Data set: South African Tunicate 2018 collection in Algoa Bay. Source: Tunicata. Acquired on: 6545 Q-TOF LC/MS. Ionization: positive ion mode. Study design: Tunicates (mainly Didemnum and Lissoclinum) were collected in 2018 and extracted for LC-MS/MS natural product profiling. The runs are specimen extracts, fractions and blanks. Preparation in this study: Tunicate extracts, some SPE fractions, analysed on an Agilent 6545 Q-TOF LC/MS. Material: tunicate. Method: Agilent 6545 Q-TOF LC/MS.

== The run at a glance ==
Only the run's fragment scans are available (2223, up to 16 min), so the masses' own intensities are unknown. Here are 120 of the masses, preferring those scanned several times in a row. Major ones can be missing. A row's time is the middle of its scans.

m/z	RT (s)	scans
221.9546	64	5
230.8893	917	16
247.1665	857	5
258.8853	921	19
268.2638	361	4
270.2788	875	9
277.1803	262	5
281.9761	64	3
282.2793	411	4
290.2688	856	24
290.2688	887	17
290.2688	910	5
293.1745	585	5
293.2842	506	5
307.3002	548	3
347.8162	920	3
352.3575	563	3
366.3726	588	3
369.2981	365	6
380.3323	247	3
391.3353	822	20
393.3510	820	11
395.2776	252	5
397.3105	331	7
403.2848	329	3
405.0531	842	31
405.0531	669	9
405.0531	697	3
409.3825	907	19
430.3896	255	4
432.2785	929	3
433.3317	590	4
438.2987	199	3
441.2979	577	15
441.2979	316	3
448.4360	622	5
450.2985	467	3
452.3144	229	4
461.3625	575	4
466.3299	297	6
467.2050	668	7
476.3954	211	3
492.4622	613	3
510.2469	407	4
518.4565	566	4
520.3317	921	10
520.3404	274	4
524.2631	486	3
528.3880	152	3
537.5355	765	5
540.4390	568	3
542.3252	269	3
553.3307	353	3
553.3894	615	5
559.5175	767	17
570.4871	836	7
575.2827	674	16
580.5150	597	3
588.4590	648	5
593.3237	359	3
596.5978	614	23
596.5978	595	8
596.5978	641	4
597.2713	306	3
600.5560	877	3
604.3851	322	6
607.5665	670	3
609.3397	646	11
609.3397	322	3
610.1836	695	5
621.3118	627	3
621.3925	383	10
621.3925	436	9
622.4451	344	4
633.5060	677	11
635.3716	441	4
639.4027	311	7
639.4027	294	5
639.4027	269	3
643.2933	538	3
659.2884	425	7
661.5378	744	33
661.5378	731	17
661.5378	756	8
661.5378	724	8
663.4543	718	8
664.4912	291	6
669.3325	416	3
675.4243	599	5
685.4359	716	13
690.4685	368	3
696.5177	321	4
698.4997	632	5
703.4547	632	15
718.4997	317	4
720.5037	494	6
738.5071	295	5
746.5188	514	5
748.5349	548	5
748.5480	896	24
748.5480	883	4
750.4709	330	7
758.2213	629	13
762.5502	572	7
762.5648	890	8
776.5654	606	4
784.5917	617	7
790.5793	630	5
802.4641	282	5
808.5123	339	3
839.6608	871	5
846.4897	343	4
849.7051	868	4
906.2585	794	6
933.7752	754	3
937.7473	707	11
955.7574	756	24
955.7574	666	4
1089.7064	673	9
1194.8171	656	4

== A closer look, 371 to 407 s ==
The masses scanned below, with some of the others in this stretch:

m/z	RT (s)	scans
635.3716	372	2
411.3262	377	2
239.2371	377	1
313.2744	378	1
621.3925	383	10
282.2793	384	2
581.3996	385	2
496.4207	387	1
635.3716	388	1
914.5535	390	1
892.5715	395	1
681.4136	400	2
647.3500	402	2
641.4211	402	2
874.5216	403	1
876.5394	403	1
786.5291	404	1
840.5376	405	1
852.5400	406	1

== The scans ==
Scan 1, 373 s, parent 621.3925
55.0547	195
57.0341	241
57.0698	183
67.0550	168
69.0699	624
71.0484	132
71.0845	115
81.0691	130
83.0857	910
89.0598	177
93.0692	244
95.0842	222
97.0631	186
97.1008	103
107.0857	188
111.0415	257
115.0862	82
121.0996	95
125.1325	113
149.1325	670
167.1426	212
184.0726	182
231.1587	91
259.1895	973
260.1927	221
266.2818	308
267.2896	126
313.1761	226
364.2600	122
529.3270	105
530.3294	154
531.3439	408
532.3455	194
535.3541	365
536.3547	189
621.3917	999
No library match. Formula: undetermined. Precursor loses C3H9NO2 to 530.3294. Fragments with one fitting formula: 149.1325 C11H17+, 125.1325 C9H17+, 115.0862 C5H11N2O+, 107.0857 C8H11+, 97.1008 C7H13+, 93.0692 C7H9+, 89.0598 C4H9O2+, 83.0857 C6H11+, 81.0691 C6H9+, 69.0699 C5H9+, 67.0550 C5H7+, 57.0698 C4H9+, 57.0341 C3H5O+, 55.0547 C4H7+. Often a marker: 89.0598 (polyethylene glycol unit); isomers are possible.

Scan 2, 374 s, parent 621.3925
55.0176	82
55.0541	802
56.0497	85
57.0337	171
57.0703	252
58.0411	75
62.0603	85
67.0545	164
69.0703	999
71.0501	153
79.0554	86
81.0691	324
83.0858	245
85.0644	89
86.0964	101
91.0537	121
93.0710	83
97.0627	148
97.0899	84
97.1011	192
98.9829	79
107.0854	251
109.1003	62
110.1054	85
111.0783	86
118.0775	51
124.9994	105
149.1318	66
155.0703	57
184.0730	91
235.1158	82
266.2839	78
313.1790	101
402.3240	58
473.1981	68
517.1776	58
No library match. Formula: undetermined. Fragments with one fitting formula: 155.0703 C8H11O3+, 149.1318 C11H17+, 109.1003 C8H13+, 107.0854 C8H11+, 97.1011 C7H13+, 91.0537 C7H7+, 86.0964 C5H12N+, 83.0858 C6H11+, 81.0691 C6H9+, 69.0703 C5H9+, 67.0545 C5H7+, 62.0603 C2H8NO+, 57.0703 C4H9+, 57.0337 C3H5O+, 56.0497 C3H6N+, 55.0541 C4H7+, 55.0176 C3H3O+.

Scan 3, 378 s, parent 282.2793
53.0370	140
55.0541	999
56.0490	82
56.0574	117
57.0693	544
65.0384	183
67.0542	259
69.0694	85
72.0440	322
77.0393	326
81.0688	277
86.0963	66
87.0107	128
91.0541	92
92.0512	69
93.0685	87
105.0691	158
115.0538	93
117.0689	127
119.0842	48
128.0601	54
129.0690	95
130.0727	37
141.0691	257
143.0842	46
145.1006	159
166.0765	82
C18H36NO+; most likely C18H35NO as [M+H]+. No structure assigned.
Peak formulas, by exact mass:
  105.0691 C8H9+
  91.0541 C7H7+
  86.0963 C5H12N+ loss of C13H24O
  77.0393 C6H5+
  72.0440 C3H6NO+
  69.0694 C5H9+
  67.0542 C5H7+
  65.0384 C5H5+
  57.0693 C4H9+
  56.0490 C3H6N+
  55.0541 C4H7+

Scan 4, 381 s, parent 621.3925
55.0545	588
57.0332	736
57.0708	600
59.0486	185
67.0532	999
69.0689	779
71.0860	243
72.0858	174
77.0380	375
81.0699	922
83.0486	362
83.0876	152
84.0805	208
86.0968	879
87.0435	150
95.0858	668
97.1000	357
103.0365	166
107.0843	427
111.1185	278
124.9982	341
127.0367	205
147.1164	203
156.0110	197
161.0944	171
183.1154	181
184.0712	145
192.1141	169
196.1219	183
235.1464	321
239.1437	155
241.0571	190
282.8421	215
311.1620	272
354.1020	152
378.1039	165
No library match. Formula: undetermined. Fragments with one fitting formula: 147.1164 C11H15+, 95.0858 C7H11+, 87.0435 C4H7O2+, 86.0968 C5H12N+, 84.0805 C5H10N+, 81.0699 C6H9+, 77.0380 C6H5+, 71.0860 C5H11+, 59.0486 C3H7O+, 57.0332 C3H5O+, 55.0545 C4H7+. Often a marker: 84.0805 (lysine or pipecolate immonium); isomers are possible.

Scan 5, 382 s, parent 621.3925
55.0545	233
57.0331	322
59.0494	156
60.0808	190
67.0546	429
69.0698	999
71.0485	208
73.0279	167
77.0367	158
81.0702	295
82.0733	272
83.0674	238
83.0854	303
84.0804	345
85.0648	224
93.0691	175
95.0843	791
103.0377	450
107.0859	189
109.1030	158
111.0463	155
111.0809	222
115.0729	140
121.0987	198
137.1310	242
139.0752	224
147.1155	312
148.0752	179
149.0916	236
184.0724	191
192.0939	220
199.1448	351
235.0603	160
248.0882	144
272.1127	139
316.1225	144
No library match. Formula: undetermined. Fragments with one fitting formula: 149.0916 C5H13N2O3+, 111.0809 C7H11O+, 107.0859 C8H11+, 93.0691 C7H9+, 85.0648 C5H9O+, 84.0804 C5H10N+, 83.0854 C6H11+, 81.0702 C6H9+, 73.0279 C3H5O2+, 69.0698 C5H9+, 67.0546 C5H7+, 60.0808 C3H10N+, 59.0494 C3H7O+, 57.0331 C3H5O+, 55.0545 C4H7+. Often a marker: 84.0804 (lysine or pipecolate immonium); isomers are possible.

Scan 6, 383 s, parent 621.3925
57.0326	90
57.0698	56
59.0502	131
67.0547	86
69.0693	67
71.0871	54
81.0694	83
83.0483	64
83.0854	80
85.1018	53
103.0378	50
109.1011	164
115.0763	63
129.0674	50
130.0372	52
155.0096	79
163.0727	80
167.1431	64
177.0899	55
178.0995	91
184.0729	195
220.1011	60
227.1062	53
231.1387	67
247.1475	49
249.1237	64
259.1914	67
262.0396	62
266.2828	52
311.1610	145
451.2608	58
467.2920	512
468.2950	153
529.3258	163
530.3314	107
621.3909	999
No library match. Formula: undetermined. Fragments with one fitting formula: 167.1431 C11H19O+, 109.1011 C8H13+, 85.1018 C6H13+, 83.0854 C6H11+, 81.0694 C6H9+, 69.0693 C5H9+, 67.0547 C5H7+, 57.0698 C4H9+, 57.0326 C3H5O+.

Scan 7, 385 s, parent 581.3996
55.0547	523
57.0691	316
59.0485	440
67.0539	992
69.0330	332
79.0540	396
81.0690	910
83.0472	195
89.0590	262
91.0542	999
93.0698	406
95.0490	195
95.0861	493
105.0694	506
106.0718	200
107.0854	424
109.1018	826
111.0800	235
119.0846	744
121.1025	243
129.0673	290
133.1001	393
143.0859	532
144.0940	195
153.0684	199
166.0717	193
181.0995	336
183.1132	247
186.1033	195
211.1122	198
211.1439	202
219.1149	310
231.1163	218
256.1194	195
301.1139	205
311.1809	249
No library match. Formula: undetermined. Fragments with one fitting formula: 143.0859 C11H11+, 119.0846 C9H11+, 109.1018 C8H13+, 107.0854 C8H11+, 105.0694 C8H9+, 95.0861 C7H11+, 93.0698 C7H9+, 91.0542 C7H7+, 89.0590 C4H9O2+, 81.0690 C6H9+, 79.0540 C6H7+, 67.0539 C5H7+, 59.0485 C3H7O+, 57.0691 C4H9+, 55.0547 C4H7+. Often a marker: 91.0542 (benzyl or tropylium), 89.0590 (polyethylene glycol unit); isomers are possible.

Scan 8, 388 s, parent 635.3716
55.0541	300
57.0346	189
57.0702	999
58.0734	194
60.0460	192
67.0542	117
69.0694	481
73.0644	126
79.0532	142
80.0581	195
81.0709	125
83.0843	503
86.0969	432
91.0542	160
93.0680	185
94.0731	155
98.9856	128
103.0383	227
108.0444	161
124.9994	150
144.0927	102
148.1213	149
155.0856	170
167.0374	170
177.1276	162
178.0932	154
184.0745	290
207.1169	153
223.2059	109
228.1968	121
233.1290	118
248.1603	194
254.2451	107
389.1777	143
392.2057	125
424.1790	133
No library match. Formula: undetermined. Fragments with one fitting formula: 155.0856 C12H11+, 108.0444 C6H6NO+, 103.0383 C4H7O3+, 91.0542 C7H7+, 86.0969 C5H12N+, 69.0694 C5H9+, 67.0542 C5H7+, 57.0702 C4H9+, 55.0541 C4H7+. Often a marker: 91.0542 (benzyl or tropylium); isomers are possible.

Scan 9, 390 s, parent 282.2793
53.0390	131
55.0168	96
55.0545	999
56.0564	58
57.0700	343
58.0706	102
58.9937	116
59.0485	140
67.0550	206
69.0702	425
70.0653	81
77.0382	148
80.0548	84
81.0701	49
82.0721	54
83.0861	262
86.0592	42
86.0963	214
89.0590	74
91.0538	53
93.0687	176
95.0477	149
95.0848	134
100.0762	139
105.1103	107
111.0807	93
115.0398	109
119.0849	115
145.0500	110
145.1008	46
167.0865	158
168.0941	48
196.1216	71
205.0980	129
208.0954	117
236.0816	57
The ion is C18H36NO+.
Peak formulas, by exact mass:
  119.0849 C9H11+
  111.0807 C7H11O+ loss of C11H25N
  100.0762 C5H10NO+ loss of C13H26
  95.0848 C7H11+ loss of C11H25NO
  91.0538 C7H7+
  86.0963 C5H12N+ loss of C13H24O
  86.0592 C4H8NO+ loss of C14H28
  83.0861 C6H11+ loss of C12H25NO
  81.0701 C6H9+
  77.0382 C6H5+
  70.0653 C4H8N+
  69.0702 C5H9+
  67.0550 C5H7+
  59.0485 C3H7O+
  57.0700 C4H9+
  55.0545 C4H7+
  53.0390 C4H5+
Candidates for C18H35NO [M+H]+, with the chance of each:
  azacyclononadecan-2-one, O=C1CCCCCCCCCCCCCCCCCN1: 34%
  none of these: 66%

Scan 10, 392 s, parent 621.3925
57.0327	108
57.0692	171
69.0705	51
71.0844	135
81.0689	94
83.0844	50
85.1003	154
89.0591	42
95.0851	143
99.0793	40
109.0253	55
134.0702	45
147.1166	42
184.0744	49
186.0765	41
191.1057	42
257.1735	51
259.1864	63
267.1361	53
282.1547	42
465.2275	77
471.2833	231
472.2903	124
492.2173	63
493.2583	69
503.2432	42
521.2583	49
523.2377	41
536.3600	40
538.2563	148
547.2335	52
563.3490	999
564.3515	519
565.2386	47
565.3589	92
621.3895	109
C40H54NaO4+; most likely C40H54O4 as [M+Na]+. No structure assigned. Another ion of the same compound would help confirm this.
Peak formulas, by exact mass:
  621.3895 precursor
  267.1361 C16H20NaO2+
  191.1057 C12H15O2+
  147.1166 C11H15+
  109.0253 C4H6NaO2+
  95.0851 C7H11+
  85.1003 C6H13+
  81.0689 C6H9+
  69.0705 C5H9+
  57.0692 C4H9+
  57.0327 C3H5O+

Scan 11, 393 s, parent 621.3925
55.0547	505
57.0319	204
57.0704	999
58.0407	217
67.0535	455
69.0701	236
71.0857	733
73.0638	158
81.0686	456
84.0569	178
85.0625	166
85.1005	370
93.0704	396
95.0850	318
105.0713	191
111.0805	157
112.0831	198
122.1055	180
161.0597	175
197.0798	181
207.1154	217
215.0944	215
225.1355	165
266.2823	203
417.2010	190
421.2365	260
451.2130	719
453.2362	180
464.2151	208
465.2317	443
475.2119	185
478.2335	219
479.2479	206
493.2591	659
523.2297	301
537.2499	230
Ion formula probably C40H54NaO4+. Another ion of the same compound would help confirm this.

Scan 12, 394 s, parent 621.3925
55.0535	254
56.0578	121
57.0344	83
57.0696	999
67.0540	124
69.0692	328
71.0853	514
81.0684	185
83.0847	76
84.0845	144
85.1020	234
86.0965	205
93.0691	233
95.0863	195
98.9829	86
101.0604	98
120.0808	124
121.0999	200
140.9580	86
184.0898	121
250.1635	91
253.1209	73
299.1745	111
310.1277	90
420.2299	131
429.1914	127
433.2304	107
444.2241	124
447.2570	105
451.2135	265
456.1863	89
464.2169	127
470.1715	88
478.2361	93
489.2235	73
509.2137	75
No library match. Formula: undetermined. Fragments with one fitting formula: 120.0808 C8H10N+, 101.0604 C5H9O2+, 95.0863 C7H11+, 93.0691 C7H9+, 86.0965 C5H12N+, 85.1020 C6H13+, 83.0847 C6H11+, 71.0853 C5H11+, 69.0692 C5H9+, 67.0540 C5H7+, 57.0696 C4H9+, 57.0344 C3H5O+, 55.0535 C4H7+. Often a marker: 86.0965 (leucine or isoleucine immonium); isomers are possible.

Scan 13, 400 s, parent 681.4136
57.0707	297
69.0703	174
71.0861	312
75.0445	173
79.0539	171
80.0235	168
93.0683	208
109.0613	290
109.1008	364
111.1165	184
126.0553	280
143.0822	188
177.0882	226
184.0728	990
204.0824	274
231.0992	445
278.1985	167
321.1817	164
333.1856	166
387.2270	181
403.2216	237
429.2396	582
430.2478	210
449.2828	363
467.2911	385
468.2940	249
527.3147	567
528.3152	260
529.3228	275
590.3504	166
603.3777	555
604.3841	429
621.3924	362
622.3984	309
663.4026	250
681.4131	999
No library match. Formula: undetermined. Precursor loses H2O to 663.4026, C2H4O2 to 621.3924, C3H9NO2 to 590.3504. Fragments with one fitting formula: 126.0553 C6H8NO2+, 111.1165 C8H15+, 109.1008 C8H13+, 80.0235 C3H2N3+, 79.0539 C6H7+, 75.0445 C3H7O2+, 71.0861 C5H11+, 69.0703 C5H9+, 57.0707 C4H9+.

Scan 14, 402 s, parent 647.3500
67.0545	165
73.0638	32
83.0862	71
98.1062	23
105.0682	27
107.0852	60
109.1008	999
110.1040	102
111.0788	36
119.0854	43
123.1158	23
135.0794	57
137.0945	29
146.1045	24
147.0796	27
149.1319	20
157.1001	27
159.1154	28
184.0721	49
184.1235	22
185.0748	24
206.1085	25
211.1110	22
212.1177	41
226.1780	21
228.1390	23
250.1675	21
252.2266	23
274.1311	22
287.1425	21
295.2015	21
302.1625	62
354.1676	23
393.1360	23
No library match. Formula: undetermined. Fragments with one fitting formula: 109.1008 C8H13+, 107.0852 C8H11+, 83.0862 C6H11+, 67.0545 C5H7+.

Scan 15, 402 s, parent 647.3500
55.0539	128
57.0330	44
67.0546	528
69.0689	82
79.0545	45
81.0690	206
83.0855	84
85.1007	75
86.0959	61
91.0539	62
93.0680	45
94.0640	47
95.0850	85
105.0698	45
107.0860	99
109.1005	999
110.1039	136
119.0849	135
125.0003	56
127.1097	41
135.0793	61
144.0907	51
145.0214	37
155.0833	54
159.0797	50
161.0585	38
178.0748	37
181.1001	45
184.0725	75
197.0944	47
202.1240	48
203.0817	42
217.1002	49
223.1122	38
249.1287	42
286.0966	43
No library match. Formula: undetermined. Fragments with one fitting formula: 119.0849 C9H11+, 109.1005 C8H13+, 107.0860 C8H11+, 95.0850 C7H11+, 91.0539 C7H7+, 86.0959 C5H12N+, 85.1007 C6H13+, 83.0855 C6H11+, 81.0690 C6H9+, 67.0546 C5H7+, 55.0539 C4H7+.

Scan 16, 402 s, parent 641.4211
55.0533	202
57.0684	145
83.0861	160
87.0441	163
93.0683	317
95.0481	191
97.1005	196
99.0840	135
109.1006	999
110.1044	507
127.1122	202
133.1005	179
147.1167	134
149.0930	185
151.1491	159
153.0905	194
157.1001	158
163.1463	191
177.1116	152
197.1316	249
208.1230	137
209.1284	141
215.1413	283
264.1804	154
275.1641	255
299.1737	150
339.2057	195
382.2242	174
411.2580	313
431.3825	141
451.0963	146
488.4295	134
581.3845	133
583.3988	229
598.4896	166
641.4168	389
Ion formula probably C42H57O5+. A better scan would help confirm this.

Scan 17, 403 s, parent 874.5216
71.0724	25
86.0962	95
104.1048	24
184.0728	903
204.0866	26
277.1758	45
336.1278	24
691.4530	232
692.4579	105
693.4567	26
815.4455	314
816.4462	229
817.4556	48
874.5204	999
Ion formula probably C46H78NNaO11P+. Another ion of the same compound would help confirm this.
Peak formulas, by exact mass:
  874.5204 precursor
  816.4462 C42H68NNaO11P+ loss of C4H10
  815.4455 C43H69NaO11P+ loss of C3H9N
  277.1758 C15H26NaO3+
  86.0962 C5H12N+

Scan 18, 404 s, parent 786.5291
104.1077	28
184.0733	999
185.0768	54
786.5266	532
Ion formula probably C42H77NO10P+. Likely class: Glycerophospholipids.

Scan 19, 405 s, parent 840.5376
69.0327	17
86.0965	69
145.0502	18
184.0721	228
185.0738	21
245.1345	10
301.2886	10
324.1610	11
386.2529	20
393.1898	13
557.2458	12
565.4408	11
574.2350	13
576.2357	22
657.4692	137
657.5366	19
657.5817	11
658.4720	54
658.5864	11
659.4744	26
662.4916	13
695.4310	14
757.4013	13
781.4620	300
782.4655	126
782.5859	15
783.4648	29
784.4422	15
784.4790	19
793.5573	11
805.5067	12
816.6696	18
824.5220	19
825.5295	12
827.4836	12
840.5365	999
Ion formula probably C43H80NNaO11P+. Likely class: Glycerophospholipids.
Peak formulas, by exact mass:
  840.5365 precursor
  781.4620 C40H71NaO11P+ loss of C3H9N
  145.0502 C6H9O4+
  86.0965 C5H12N+
  69.0327 C4H5O+

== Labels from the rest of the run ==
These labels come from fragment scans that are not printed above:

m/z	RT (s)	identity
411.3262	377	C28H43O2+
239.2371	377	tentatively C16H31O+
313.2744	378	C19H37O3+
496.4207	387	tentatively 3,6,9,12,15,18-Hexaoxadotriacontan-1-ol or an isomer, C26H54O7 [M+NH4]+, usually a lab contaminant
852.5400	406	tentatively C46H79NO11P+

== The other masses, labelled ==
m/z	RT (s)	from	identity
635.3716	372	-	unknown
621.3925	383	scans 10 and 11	probably C40H54O4 [M+Na]+
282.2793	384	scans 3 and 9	probably C18H35NO [M+H]+
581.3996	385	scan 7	unknown
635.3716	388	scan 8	unknown
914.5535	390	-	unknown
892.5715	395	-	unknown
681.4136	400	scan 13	unknown
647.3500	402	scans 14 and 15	unknown
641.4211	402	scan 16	tentatively C42H57O5+
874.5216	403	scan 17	tentatively C46H78NNaO11P+
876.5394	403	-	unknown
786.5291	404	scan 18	tentatively C42H77NO10P+
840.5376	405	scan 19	tentatively C43H80NNaO11P+